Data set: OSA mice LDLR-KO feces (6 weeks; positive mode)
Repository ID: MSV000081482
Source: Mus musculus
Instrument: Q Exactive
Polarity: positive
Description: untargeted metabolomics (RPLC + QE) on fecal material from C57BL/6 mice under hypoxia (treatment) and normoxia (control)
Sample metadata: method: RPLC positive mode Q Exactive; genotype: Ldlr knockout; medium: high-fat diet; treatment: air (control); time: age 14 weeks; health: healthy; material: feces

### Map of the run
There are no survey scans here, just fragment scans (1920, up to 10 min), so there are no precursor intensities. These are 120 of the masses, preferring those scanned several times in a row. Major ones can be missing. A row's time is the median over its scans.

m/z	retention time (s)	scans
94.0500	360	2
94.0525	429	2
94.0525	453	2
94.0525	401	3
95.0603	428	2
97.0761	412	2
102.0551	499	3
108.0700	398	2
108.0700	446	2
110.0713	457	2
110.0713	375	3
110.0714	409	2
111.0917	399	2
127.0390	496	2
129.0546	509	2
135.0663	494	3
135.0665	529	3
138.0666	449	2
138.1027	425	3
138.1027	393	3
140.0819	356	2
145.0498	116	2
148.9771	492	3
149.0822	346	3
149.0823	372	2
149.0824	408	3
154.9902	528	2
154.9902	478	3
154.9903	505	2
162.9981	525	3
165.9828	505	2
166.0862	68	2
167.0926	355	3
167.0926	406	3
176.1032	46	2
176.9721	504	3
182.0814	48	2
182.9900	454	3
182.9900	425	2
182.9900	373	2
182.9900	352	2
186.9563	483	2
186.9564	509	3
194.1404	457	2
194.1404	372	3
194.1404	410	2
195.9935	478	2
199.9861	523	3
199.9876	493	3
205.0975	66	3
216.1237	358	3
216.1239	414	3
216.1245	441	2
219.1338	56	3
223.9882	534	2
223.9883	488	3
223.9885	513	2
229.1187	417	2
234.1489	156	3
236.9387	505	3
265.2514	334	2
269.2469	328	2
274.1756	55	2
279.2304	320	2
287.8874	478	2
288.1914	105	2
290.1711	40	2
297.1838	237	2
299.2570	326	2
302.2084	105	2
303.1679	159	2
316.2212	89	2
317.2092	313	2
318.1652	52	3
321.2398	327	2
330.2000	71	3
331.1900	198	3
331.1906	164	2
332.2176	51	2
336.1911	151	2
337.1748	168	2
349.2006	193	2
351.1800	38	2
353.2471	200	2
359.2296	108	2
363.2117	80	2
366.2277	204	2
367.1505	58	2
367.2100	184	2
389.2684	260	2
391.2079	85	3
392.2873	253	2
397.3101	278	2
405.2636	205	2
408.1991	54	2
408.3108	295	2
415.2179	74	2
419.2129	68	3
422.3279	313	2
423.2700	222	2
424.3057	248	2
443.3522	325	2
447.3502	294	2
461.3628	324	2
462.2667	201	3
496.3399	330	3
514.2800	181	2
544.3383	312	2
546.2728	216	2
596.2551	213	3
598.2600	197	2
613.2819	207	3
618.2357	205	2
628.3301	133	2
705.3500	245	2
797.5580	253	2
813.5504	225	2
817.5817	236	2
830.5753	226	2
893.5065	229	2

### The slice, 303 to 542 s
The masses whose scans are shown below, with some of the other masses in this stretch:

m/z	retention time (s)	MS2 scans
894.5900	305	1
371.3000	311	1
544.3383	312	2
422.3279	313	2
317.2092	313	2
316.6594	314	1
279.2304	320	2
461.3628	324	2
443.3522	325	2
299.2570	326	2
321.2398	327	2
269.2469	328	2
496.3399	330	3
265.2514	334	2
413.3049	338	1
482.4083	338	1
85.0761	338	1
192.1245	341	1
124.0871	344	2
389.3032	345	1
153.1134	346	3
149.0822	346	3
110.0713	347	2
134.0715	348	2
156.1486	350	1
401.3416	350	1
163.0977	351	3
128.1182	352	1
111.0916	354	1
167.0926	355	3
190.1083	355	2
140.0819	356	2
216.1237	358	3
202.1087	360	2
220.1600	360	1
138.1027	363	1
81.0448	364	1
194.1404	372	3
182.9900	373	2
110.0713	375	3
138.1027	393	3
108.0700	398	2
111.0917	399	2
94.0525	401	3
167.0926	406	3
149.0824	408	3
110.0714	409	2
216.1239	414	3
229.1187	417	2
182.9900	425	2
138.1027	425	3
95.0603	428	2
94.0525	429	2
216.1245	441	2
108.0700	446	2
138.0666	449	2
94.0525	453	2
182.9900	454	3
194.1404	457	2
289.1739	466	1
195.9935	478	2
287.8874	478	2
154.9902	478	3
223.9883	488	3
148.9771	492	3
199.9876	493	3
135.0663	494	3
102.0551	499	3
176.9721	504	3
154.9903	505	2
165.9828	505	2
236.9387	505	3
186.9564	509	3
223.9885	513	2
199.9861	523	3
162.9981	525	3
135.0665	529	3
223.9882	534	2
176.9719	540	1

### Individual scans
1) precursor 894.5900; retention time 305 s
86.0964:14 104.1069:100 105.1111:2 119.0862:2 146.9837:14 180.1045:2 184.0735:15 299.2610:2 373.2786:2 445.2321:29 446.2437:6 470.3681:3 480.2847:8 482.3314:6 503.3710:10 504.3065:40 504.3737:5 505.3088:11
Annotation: Small ions: 104.1069 C5H14NO+, 86.0964 C5H12N+. Formula: undetermined. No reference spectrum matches.

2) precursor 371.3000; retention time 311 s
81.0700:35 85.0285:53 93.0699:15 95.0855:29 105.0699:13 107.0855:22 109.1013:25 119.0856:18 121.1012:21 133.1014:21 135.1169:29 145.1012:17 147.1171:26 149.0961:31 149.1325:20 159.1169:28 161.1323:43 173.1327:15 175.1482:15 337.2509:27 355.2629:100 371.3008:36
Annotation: Small ions: 161.1323 C12H17+, 159.1169 C12H15+, 149.1325 C11H17+, 147.1171 C11H15+, 145.1012 C11H13+, 135.1169 C10H15+, 133.1014 C10H13+, 121.1012 C9H13+, 119.0856 C9H11+, 109.1013 C8H13+, 107.0855 C8H11+, 105.0699 C8H9+, 95.0855 C7H11+, 93.0699 C7H9+, 85.0285 C4H5O2+, 81.0700 C6H9+. Formula: undetermined. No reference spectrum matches.

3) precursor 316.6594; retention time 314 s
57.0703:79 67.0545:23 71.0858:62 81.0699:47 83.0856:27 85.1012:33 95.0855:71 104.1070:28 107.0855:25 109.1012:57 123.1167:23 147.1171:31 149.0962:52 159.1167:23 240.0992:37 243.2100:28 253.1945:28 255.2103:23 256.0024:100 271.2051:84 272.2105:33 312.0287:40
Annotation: Small ions: 109.1012 C8H13+, 107.0855 C8H11+, 104.1070 C5H14NO+, 95.0855 C7H11+, 85.1012 C6H13+, 83.0856 C6H11+, 81.0699 C6H9+, 71.0858 C5H11+, 67.0545 C5H7+, 57.0703 C4H9+. Formula: undetermined. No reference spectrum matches.

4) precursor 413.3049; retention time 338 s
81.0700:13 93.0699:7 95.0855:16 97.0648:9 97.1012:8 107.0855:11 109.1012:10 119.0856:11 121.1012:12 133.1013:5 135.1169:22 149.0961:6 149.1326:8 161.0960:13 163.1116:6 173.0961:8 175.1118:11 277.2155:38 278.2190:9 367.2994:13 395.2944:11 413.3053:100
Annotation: Level 3: related to the [M+H]+ ion of a known compound, CC(CCC(=O)O)C1CCC2C3=CC=C4CC(=O)CCC4(C)C3CCC21C, with +C3H6 (+42.0470 Da). Ion C27H41O3+, neutral C27H40O3. The link is tentative.
Peaks:
95.0855: C7H11+
97.0648: C6H9O+
107.0855: C8H11+
119.0856: C9H11+
121.1012: C9H13+
133.1013: C10H13+
135.1169: C10H15+
149.0961: C10H13O+
149.1326: C11H17+
161.0960: C11H13O+
163.1116: C11H15O+
173.0961: C12H13O+
175.1118: C12H15O+
277.2155: C18H29O2+
395.2944: C27H39O2+ (loss of H2O)
413.3053: C27H41O3+ precursor

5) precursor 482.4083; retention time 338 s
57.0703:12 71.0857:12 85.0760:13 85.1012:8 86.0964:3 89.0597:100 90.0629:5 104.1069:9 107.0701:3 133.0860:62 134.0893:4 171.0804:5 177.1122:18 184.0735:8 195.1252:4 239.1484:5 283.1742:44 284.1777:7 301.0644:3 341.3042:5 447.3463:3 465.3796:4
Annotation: Likely formula C25H52O7 ([M+NH4]+, ion C25H56NO7+). Likely class: Organooxygen compounds.
Candidates for C25H52O7 [M+NH4]+, with the chance of each:
CCCCCCCCCCCCCOCCOCCOCCOCCOCCOCCO 0.50
other 0.50
Peaks:
57.0703: C4H9+
71.0857: C5H11+
85.1012: C6H13+
239.1484: C10H23O6+
283.1742: C12H27O7+
465.3796: C25H53O7+ (loss of NH3)

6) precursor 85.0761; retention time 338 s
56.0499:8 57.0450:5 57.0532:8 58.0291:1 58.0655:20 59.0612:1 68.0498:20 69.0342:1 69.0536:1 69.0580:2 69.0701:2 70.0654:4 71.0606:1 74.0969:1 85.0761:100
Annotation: The ion is C4H9N2+.
Peaks:
56.0499: C3H6N+ (loss of CH3N)
57.0450: C2H5N2+ (loss of C2H4)
58.0655: C3H8N+ (loss of HCN)
68.0498: C4H6N+ (loss of NH3)
71.0606: C3H7N2+ (loss of CH2)
85.0761: C4H9N2+ precursor

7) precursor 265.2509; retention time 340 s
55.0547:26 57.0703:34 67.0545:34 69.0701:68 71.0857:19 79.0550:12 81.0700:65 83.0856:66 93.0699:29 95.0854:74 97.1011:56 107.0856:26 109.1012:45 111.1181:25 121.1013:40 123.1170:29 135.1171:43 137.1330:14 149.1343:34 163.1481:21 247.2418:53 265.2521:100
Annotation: Formula only (level 4): ion C18H33O+; adduct uncertain.
Peaks:
55.0547: C4H7+
57.0703: C4H9+
67.0545: C5H7+
69.0701: C5H9+
71.0857: C5H11+
79.0550: C6H7+
81.0700: C6H9+
83.0856: C6H11+
93.0699: C7H9+
95.0854: C7H11+
97.1011: C7H13+
107.0856: C8H11+
109.1012: C8H13+
121.1013: C9H13+
123.1170: C9H15+
135.1171: C10H15+
137.1330: C10H17+
163.1481: C12H19+
247.2418: C18H31+ (loss of H2O)
265.2521: C18H33O+ precursor

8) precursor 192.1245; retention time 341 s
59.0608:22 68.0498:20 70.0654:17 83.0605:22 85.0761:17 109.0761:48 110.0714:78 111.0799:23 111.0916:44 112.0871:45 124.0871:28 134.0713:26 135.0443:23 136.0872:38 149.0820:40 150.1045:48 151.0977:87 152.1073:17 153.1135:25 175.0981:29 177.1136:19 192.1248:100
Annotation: The ion is C9H14N5+.
Peaks:
59.0608: C2H7N2+
68.0498: C4H6N+
70.0654: C4H8N+
83.0605: C4H7N2+
85.0761: C4H9N2+
109.0761: C6H9N2+ (loss of C3H5N3)
110.0714: C5H8N3+ (loss of C4H6N2)
111.0916: C6H11N2+ (loss of C3H3N3)
112.0871: C5H10N3+ (loss of C4H4N2)
124.0871: C6H10N3+ (loss of C3H4N2)
134.0713: C7H8N3+ (loss of C2H6N2)
136.0872: C7H10N3+ (loss of C2H4N2)
149.0820: C7H9N4+ (loss of C2H5N)
151.0977: C7H11N4+ (loss of C2H3N)
153.1135: C7H13N4+ (loss of C2HN)
175.0981: C9H11N4+ (loss of NH3)
192.1248: C9H14N5+ precursor

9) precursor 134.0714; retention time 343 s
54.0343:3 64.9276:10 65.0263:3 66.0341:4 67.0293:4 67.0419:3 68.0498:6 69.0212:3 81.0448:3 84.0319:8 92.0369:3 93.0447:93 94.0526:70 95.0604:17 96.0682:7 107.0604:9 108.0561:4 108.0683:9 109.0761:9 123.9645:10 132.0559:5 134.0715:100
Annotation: The ion is C7H8N3+.
Peaks:
66.0341: C4H4N+ (loss of C3H4N2)
67.0293: C3H3N2+ (loss of C4H5N)
68.0498: C4H6N+ (loss of C3H2N2)
93.0447: C5H5N2+ (loss of C2H3N)
94.0526: C5H6N2+•
95.0604: C5H7N2+ (loss of C2HN)
107.0604: C6H7N2+ (loss of HCN)
108.0561: C5H6N3+ (loss of C2H2)
108.0683: C6H8N2+•
134.0715: C7H8N3+ precursor

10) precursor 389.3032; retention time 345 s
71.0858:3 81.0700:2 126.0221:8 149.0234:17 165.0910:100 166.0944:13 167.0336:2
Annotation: Likely formula C25H40O3 ([M+H]+, ion C25H41O3+). Likely class: Benzopyrans.
Candidates for C25H40O3 [M+H]+, with the chance of each:
CC(=O)C(C)CCCC(C)CCCC1(C)CCc2c(C)c(O)c(C)c(C)c2O1 0.45
CCCCCCCCCCC1(C)CCc2c(C)c(OC(C)=O)c(C)c(C)c2O1 0.04
Cc1c(C)c2c(c(C)c1O)CCC(C)(CCCC(C)CCCC(C)CC=O)O2 (in silico) 0.03
other 0.48
Peaks:
149.0234: C8H5O3+
165.0910: C10H13O2+

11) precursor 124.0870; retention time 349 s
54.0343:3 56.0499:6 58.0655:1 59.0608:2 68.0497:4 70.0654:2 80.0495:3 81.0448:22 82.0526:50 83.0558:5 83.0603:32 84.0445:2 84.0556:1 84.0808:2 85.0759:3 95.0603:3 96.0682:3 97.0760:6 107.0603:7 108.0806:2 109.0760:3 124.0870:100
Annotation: The ion is C6H10N3+.
Peaks:
54.0343: C3H4N+ (loss of C3H6N2)
56.0499: C3H6N+ (loss of C3H4N2)
59.0608: C2H7N2+ (loss of C4H3N)
68.0497: C4H6N+ (loss of C2H4N2)
70.0654: C4H8N+ (loss of C2H2N2)
80.0495: C5H6N+ (loss of CH4N2)
81.0448: C4H5N2+ (loss of C2H5N)
83.0603: C4H7N2+ (loss of C2H3N)
85.0759: C4H9N2+ (loss of C2HN)
95.0603: C5H7N2+ (loss of CH3N)
97.0760: C5H9N2+ (loss of HCN)
107.0603: C6H7N2+ (loss of NH3)
124.0870: C6H10N3+ precursor

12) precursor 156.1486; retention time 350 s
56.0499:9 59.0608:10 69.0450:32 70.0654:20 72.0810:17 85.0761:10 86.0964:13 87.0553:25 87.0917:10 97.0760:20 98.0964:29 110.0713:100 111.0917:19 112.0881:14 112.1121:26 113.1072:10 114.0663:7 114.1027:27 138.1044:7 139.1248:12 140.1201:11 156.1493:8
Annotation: Likely formula C8H17N3 ([M+H]+, ion C8H18N3+).
Peaks:
56.0499: C3H6N+
59.0608: C2H7N2+ (loss of C6H11N)
69.0450: C3H5N2+ (loss of C5H13N)
70.0654: C4H8N+ (loss of C4H10N2)
72.0810: C4H10N+ (loss of C4H8N2)
85.0761: C4H9N2+ (loss of C4H9N)
86.0964: C5H12N+ (loss of C3H6N2)
87.0917: C4H11N2+ (loss of C4H7N)
97.0760: C5H9N2+ (loss of C3H9N)
98.0964: C6H12N+ (loss of C2H6N2)
111.0917: C6H11N2+ (loss of C2H7N)
112.1121: C7H14N+ (loss of CH4N2)
113.1072: C6H13N2+ (loss of C2H5N)
114.1027: C5H12N3+ (loss of C3H6)
156.1493: C8H18N3+ precursor

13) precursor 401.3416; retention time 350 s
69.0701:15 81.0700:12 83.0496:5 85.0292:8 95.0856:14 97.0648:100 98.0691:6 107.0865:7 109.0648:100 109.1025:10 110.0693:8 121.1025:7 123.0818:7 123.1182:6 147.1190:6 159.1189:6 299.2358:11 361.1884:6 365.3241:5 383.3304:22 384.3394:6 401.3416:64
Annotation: Likely formula C27H44O2 ([M+H]+, ion C27H45O2+). Likely class: Steroids and steroid derivatives.
Candidates for C27H44O2 [M+H]+, with the chance of each:
CC(C)CC(O)CC(C)C1CCC2C3CCC4=CC(=O)CCC4(C)C3CCC12C 0.32
3-oxocholest-4-en-26-ol, CC(CO)CCCC(C)C1CCC2C3CCC4=CC(=O)CCC4(C)C3CCC12C 0.08
25-Hydroxycholest-4-en-3-one, CC(CCCC(C)(C)O)C1CCC2C3CCC4=CC(=O)CCC4(C)C3CCC12C 0.06
CC(C)CCC(O)C(C)C1CCC2C3CCC4=CC(=O)CCC4(C)C3CCC12C 0.05
CC(C)C(O)CCC(C)C1CCC2C3CCC4=CC(=O)CCC4(C)C3CCC12C (in silico) 0.03
other 0.46
Peaks:
69.0701: C5H9+
81.0700: C6H9+
83.0496: C5H7O+
85.0292: C4H5O2+
95.0856: C7H11+
97.0648: C6H9O+
107.0865: C8H11+
109.0648: C7H9O+
299.2358: C21H31O+
383.3304: C27H43O+ (loss of H2O)
401.3416: C27H45O2+ precursor

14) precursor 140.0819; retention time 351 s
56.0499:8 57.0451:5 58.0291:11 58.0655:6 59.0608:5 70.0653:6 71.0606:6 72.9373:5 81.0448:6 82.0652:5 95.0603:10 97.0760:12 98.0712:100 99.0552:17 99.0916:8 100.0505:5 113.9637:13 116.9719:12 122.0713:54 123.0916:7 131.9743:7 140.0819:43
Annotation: The ion is C6H10N3O+.
Peaks:
56.0499: C3H6N+ (loss of C3H4N2O)
57.0451: C2H5N2+ (loss of C4H5NO)
58.0291: C2H4NO+ (loss of C4H6N2)
58.0655: C3H8N+ (loss of C3H2N2O)
59.0608: C2H7N2+ (loss of C4H3NO)
70.0653: C4H8N+ (loss of C2H2N2O)
71.0606: C3H7N2+ (loss of C3H3NO)
81.0448: C4H5N2+ (loss of C2H5NO)
82.0652: C5H8N+ (loss of CH2N2O)
95.0603: C5H7N2+ (loss of CH3NO)
97.0760: C5H9N2+ (loss of HNCO)
98.0712: C4H8N3+ (loss of C2H2O)
99.0552: C4H7N2O+ (loss of C2H3N)
100.0505: C3H6N3O+ (loss of C3H4)
122.0713: C6H8N3+ (loss of H2O)
140.0819: C6H10N3O+ precursor

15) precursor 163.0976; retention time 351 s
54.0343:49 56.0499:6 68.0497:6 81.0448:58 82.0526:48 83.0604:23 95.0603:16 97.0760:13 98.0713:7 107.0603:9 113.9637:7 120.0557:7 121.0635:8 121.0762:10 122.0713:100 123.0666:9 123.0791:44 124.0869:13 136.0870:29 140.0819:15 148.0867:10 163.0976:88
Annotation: The ion is C8H11N4+.
Peaks:
54.0343: C3H4N+
56.0499: C3H6N+
68.0497: C4H6N+ (loss of C4H5N3)
81.0448: C4H5N2+ (loss of C4H6N2)
83.0604: C4H7N2+ (loss of C4H4N2)
95.0603: C5H7N2+ (loss of C3H4N2)
97.0760: C5H9N2+ (loss of C3H2N2)
98.0713: C4H8N3+ (loss of C4H3N)
107.0603: C6H7N2+ (loss of C2H4N2)
120.0557: C6H6N3+ (loss of C2H5N)
121.0762: C7H9N2+ (loss of CH2N2)
122.0713: C6H8N3+ (loss of C2H3N)
123.0666: C5H7N4+ (loss of C3H4)
123.0791: C6H9N3+•
124.0869: C6H10N3+ (loss of C2HN)
136.0870: C7H10N3+ (loss of HCN)
163.0976: C8H11N4+ precursor

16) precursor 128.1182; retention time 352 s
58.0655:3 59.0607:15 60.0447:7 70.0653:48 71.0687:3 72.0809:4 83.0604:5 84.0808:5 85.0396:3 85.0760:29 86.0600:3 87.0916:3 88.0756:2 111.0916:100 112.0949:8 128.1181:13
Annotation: The ion is C6H14N3+.
Candidates for C6H13N3 [M+H]+, with the chance of each:
2-(2-methyl-4,5-dihydroimidazol-1-yl)ethanamine, CC1=NCCN1CCN 0.10
other 0.90
Peaks:
59.0607: C2H7N2+ (loss of C4H7N)
70.0653: C4H8N+ (loss of C2H6N2)
83.0604: C4H7N2+ (loss of C2H7N)
84.0808: C5H10N+ (loss of CH4N2)
85.0760: C4H9N2+ (loss of C2H5N)
111.0916: C6H11N2+ (loss of NH3)
128.1181: C6H14N3+ precursor

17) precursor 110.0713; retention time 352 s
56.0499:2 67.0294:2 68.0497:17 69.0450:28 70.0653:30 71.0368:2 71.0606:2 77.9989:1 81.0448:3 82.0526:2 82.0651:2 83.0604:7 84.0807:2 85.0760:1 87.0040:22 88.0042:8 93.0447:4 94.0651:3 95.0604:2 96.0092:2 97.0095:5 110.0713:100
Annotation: The ion is C5H8N3+.
Peaks:
56.0499: C3H6N+ (loss of C2H2N2)
67.0294: C3H3N2+ (loss of C2H5N)
68.0497: C4H6N+ (loss of CH2N2)
69.0450: C3H5N2+ (loss of C2H3N)
70.0653: C4H8N+ (loss of CN2)
71.0606: C3H7N2+ (loss of C2HN)
81.0448: C4H5N2+ (loss of CH3N)
83.0604: C4H7N2+ (loss of HCN)
93.0447: C5H5N2+ (loss of NH3)
110.0713: C5H8N3+ precursor

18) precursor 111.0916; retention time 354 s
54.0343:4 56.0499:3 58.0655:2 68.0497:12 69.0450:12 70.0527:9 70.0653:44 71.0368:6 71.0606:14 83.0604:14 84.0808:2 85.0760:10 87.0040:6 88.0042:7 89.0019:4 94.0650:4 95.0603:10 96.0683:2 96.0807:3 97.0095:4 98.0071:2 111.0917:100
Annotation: The ion is C6H11N2+.
Peaks:
54.0343: C3H4N+ (loss of C3H7N)
56.0499: C3H6N+ (loss of C3H5N)
58.0655: C3H8N+ (loss of C3H3N)
68.0497: C4H6N+ (loss of C2H5N)
69.0450: C3H5N2+ (loss of C3H6)
70.0653: C4H8N+ (loss of C2H3N)
71.0606: C3H7N2+ (loss of C3H4)
83.0604: C4H7N2+ (loss of C2H4)
84.0808: C5H10N+ (loss of HCN)
85.0760: C4H9N2+ (loss of C2H2)
94.0650: C6H8N+ (loss of NH3)
95.0603: C5H7N2+ (loss of CH4)
111.0917: C6H11N2+ precursor

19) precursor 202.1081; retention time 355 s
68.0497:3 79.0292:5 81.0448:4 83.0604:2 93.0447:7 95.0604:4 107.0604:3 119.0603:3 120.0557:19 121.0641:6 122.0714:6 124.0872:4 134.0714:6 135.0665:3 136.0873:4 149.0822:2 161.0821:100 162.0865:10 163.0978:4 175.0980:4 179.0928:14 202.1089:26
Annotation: The ion is C10H12N5+.
Peaks:
79.0292: C4H3N2+
93.0447: C5H5N2+
95.0604: C5H7N2+
120.0557: C6H6N3+ (loss of C4H6N2)
122.0714: C6H8N3+ (loss of C4H4N2)
124.0872: C6H10N3+ (loss of C4H2N2)
134.0714: C7H8N3+ (loss of C3H4N2)
136.0873: C7H10N3+ (loss of C3H2N2)
161.0821: C8H9N4+ (loss of C2H3N)
163.0978: C8H11N4+ (loss of C2HN)
202.1089: C10H12N5+ precursor

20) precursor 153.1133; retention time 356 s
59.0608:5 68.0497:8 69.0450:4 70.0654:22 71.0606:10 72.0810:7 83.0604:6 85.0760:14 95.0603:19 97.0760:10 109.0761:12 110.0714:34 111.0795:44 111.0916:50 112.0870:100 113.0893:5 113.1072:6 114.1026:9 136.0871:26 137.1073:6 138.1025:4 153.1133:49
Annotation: The ion is C7H13N4+.
Peaks:
59.0608: C2H7N2+ (loss of C5H6N2)
68.0497: C4H6N+ (loss of C3H7N3)
69.0450: C3H5N2+ (loss of C4H8N2)
70.0654: C4H8N+ (loss of C3H5N3)
71.0606: C3H7N2+ (loss of C4H6N2)
72.0810: C4H10N+ (loss of C3H3N3)
83.0604: C4H7N2+ (loss of C3H6N2)
85.0760: C4H9N2+ (loss of C3H4N2)
95.0603: C5H7N2+ (loss of C2H6N2)
97.0760: C5H9N2+ (loss of C2H4N2)
109.0761: C6H9N2+ (loss of CH4N2)
110.0714: C5H8N3+ (loss of C2H5N)
111.0916: C6H11N2+ (loss of CH2N2)
112.0870: C5H10N3+ (loss of C2H3N)
113.1072: C6H13N2+ (loss of CN2)
114.1026: C5H12N3+ (loss of C2HN)
136.0871: C7H10N3+ (loss of NH3)
153.1133: C7H13N4+ precursor

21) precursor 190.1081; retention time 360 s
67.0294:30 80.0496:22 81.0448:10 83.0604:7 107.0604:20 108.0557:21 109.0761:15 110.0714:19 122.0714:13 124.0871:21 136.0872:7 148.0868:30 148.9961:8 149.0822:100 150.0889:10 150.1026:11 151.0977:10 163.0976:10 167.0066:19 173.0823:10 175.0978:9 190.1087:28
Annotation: The ion is C9H12N5+.
Peaks:
67.0294: C3H3N2+
80.0496: C5H6N+
81.0448: C4H5N2+
83.0604: C4H7N2+
107.0604: C6H7N2+ (loss of C3H5N3)
108.0557: C5H6N3+ (loss of C4H6N2)
109.0761: C6H9N2+ (loss of C3H3N3)
110.0714: C5H8N3+ (loss of C4H4N2)
122.0714: C6H8N3+ (loss of C3H4N2)
124.0871: C6H10N3+ (loss of C3H2N2)
136.0872: C7H10N3+ (loss of C2H2N2)
148.0868: C8H10N3+ (loss of CH2N2)
149.0822: C7H9N4+ (loss of C2H3N)
150.1026: C8H12N3+ (loss of CN2)
151.0977: C7H11N4+ (loss of C2HN)
163.0976: C8H11N4+ (loss of HCN)
173.0823: C9H9N4+ (loss of NH3)
190.1087: C9H12N5+ precursor

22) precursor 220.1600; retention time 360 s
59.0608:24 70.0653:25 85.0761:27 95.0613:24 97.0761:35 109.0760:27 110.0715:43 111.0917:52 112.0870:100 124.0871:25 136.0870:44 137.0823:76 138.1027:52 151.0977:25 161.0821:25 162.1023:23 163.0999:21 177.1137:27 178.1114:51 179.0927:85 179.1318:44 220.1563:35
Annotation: Small ions: 85.0761 C4H9N2+, 59.0608 C2H7N2+. Formula: undetermined. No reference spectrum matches.

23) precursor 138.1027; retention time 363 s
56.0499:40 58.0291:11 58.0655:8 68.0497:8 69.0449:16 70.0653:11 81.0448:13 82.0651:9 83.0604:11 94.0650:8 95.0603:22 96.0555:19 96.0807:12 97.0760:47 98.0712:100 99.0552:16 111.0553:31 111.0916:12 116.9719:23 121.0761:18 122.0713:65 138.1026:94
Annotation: The ion is C7H12N3+.
Peaks:
56.0499: C3H6N+ (loss of C4H6N2)
58.0655: C3H8N+ (loss of C4H4N2)
68.0497: C4H6N+ (loss of C3H6N2)
69.0449: C3H5N2+ (loss of C4H7N)
70.0653: C4H8N+ (loss of C3H4N2)
81.0448: C4H5N2+ (loss of C3H7N)
82.0651: C5H8N+ (loss of C2H4N2)
83.0604: C4H7N2+ (loss of C3H5N)
94.0650: C6H8N+ (loss of CH4N2)
95.0603: C5H7N2+ (loss of C2H5N)
96.0555: C4H6N3+ (loss of C3H6)
96.0807: C6H10N+ (loss of CH2N2)
97.0760: C5H9N2+ (loss of C2H3N)
98.0712: C4H8N3+ (loss of C3H4)
111.0916: C6H11N2+ (loss of HCN)
121.0761: C7H9N2+ (loss of NH3)
122.0713: C6H8N3+ (loss of CH4)
138.1026: C7H12N3+ precursor

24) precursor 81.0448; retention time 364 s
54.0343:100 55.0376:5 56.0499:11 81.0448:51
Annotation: Likely formula C4H4N2 ([M+H]+, ion C4H5N2+).
Peaks:
54.0343: C3H4N+ (loss of HCN)
81.0448: C4H5N2+ precursor

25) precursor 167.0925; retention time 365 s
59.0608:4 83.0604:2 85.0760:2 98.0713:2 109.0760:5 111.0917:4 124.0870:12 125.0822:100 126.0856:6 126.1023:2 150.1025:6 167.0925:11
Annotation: Likely formula C7H10N4O ([M+H]+, ion C7H11N4O+). Likely class: Organonitrogen compounds.
Candidates for C7H10N4O [M+H]+, with the chance of each:
CC(=O)Nc1nc(C)nc(C)n1 (in silico) 0.06
CC(=O)Nc1nnc(C)c(C)n1 (in silico) 0.05
N-[6-(methylamino)pyrimidin-4-yl]acetamide, CNc1cc(NC(C)=O)ncn1 0.04
other 0.85
Peaks:
109.0760: C6H9N2+ (loss of CH2N2O)
111.0917: C6H11N2+ (loss of CN2O)
124.0870: C6H10N3+ (loss of HNCO)
125.0822: C5H9N4+ (loss of C2H2O)
167.0925: C7H11N4O+ precursor

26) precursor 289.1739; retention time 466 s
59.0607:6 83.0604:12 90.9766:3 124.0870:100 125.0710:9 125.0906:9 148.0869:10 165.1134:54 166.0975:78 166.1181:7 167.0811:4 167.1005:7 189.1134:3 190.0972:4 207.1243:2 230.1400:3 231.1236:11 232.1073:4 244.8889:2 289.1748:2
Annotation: Small ions: 83.0604 C4H7N2+, 59.0607 C2H7N2+. Formula: undetermined. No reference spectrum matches.

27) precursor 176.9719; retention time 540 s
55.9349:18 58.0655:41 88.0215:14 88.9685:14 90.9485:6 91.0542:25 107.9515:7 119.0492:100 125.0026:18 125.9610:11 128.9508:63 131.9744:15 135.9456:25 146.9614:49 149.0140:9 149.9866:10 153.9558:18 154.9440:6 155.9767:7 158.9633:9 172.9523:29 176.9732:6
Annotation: Likely inorganic or metal-containing ion.

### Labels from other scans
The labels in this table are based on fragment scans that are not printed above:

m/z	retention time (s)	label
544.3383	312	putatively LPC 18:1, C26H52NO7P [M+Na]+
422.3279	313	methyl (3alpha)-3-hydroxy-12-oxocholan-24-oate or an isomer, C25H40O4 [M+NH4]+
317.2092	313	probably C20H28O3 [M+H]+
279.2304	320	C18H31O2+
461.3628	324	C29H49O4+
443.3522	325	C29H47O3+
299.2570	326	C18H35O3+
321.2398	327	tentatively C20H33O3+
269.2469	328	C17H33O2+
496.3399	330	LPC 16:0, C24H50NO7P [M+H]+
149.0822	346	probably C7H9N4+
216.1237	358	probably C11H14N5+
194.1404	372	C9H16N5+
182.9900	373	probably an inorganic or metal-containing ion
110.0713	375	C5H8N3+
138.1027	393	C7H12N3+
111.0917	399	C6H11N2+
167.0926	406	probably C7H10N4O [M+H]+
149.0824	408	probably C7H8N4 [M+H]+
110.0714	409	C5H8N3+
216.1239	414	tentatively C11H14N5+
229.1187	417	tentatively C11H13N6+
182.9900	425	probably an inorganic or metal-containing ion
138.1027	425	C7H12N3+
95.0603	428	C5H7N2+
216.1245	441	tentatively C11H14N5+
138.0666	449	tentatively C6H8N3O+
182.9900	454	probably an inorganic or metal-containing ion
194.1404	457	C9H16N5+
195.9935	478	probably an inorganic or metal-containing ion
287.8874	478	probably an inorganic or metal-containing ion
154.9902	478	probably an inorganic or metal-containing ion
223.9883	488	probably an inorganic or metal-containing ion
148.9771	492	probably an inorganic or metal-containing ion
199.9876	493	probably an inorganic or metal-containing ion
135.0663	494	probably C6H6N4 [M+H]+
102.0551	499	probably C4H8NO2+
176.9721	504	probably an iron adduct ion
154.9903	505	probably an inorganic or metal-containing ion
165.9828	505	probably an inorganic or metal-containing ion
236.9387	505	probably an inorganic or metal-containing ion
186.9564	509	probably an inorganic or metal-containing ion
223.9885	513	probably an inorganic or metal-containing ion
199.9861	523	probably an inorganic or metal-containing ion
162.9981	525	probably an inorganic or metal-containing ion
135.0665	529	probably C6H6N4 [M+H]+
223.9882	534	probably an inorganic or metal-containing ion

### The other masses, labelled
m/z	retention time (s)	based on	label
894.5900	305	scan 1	unlabelled
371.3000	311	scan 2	unlabelled
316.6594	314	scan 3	unlabelled
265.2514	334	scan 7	C18H33O+
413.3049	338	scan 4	probably C27H40O3 [M+H]+
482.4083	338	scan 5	probably C25H52O7 [M+NH4]+
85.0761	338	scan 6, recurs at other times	C4H9N2+ (perhaps background, or a peak's tail)
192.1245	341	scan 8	C9H14N5+
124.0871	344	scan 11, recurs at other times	C6H10N3+ (perhaps background, or a peak's tail)
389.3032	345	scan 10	probably C25H40O3 [M+H]+
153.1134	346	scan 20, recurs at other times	C7H13N4+ (perhaps background, or a peak's tail)
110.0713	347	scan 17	C5H8N3+
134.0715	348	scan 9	C7H8N3+
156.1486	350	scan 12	probably C8H17N3 [M+H]+
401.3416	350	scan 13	probably C27H44O2 [M+H]+
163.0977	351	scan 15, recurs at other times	C8H11N4+ (perhaps background, or a peak's tail)
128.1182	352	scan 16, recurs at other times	C6H14N3+ (perhaps background, or a peak's tail)
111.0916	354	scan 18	C6H11N2+
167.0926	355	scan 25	probably C7H10N4O [M+H]+
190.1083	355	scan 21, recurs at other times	C9H12N5+ (perhaps background, or a peak's tail)
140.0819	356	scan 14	C6H10N3O+
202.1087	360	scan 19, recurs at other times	C10H12N5+ (perhaps background, or a peak's tail)
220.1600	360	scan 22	unlabelled
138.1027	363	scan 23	C7H12N3+
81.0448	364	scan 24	probably C4H4N2 [M+H]+
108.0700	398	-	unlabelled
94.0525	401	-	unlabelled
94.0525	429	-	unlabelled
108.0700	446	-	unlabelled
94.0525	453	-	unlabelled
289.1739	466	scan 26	unlabelled
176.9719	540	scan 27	probably an inorganic or metal-containing ion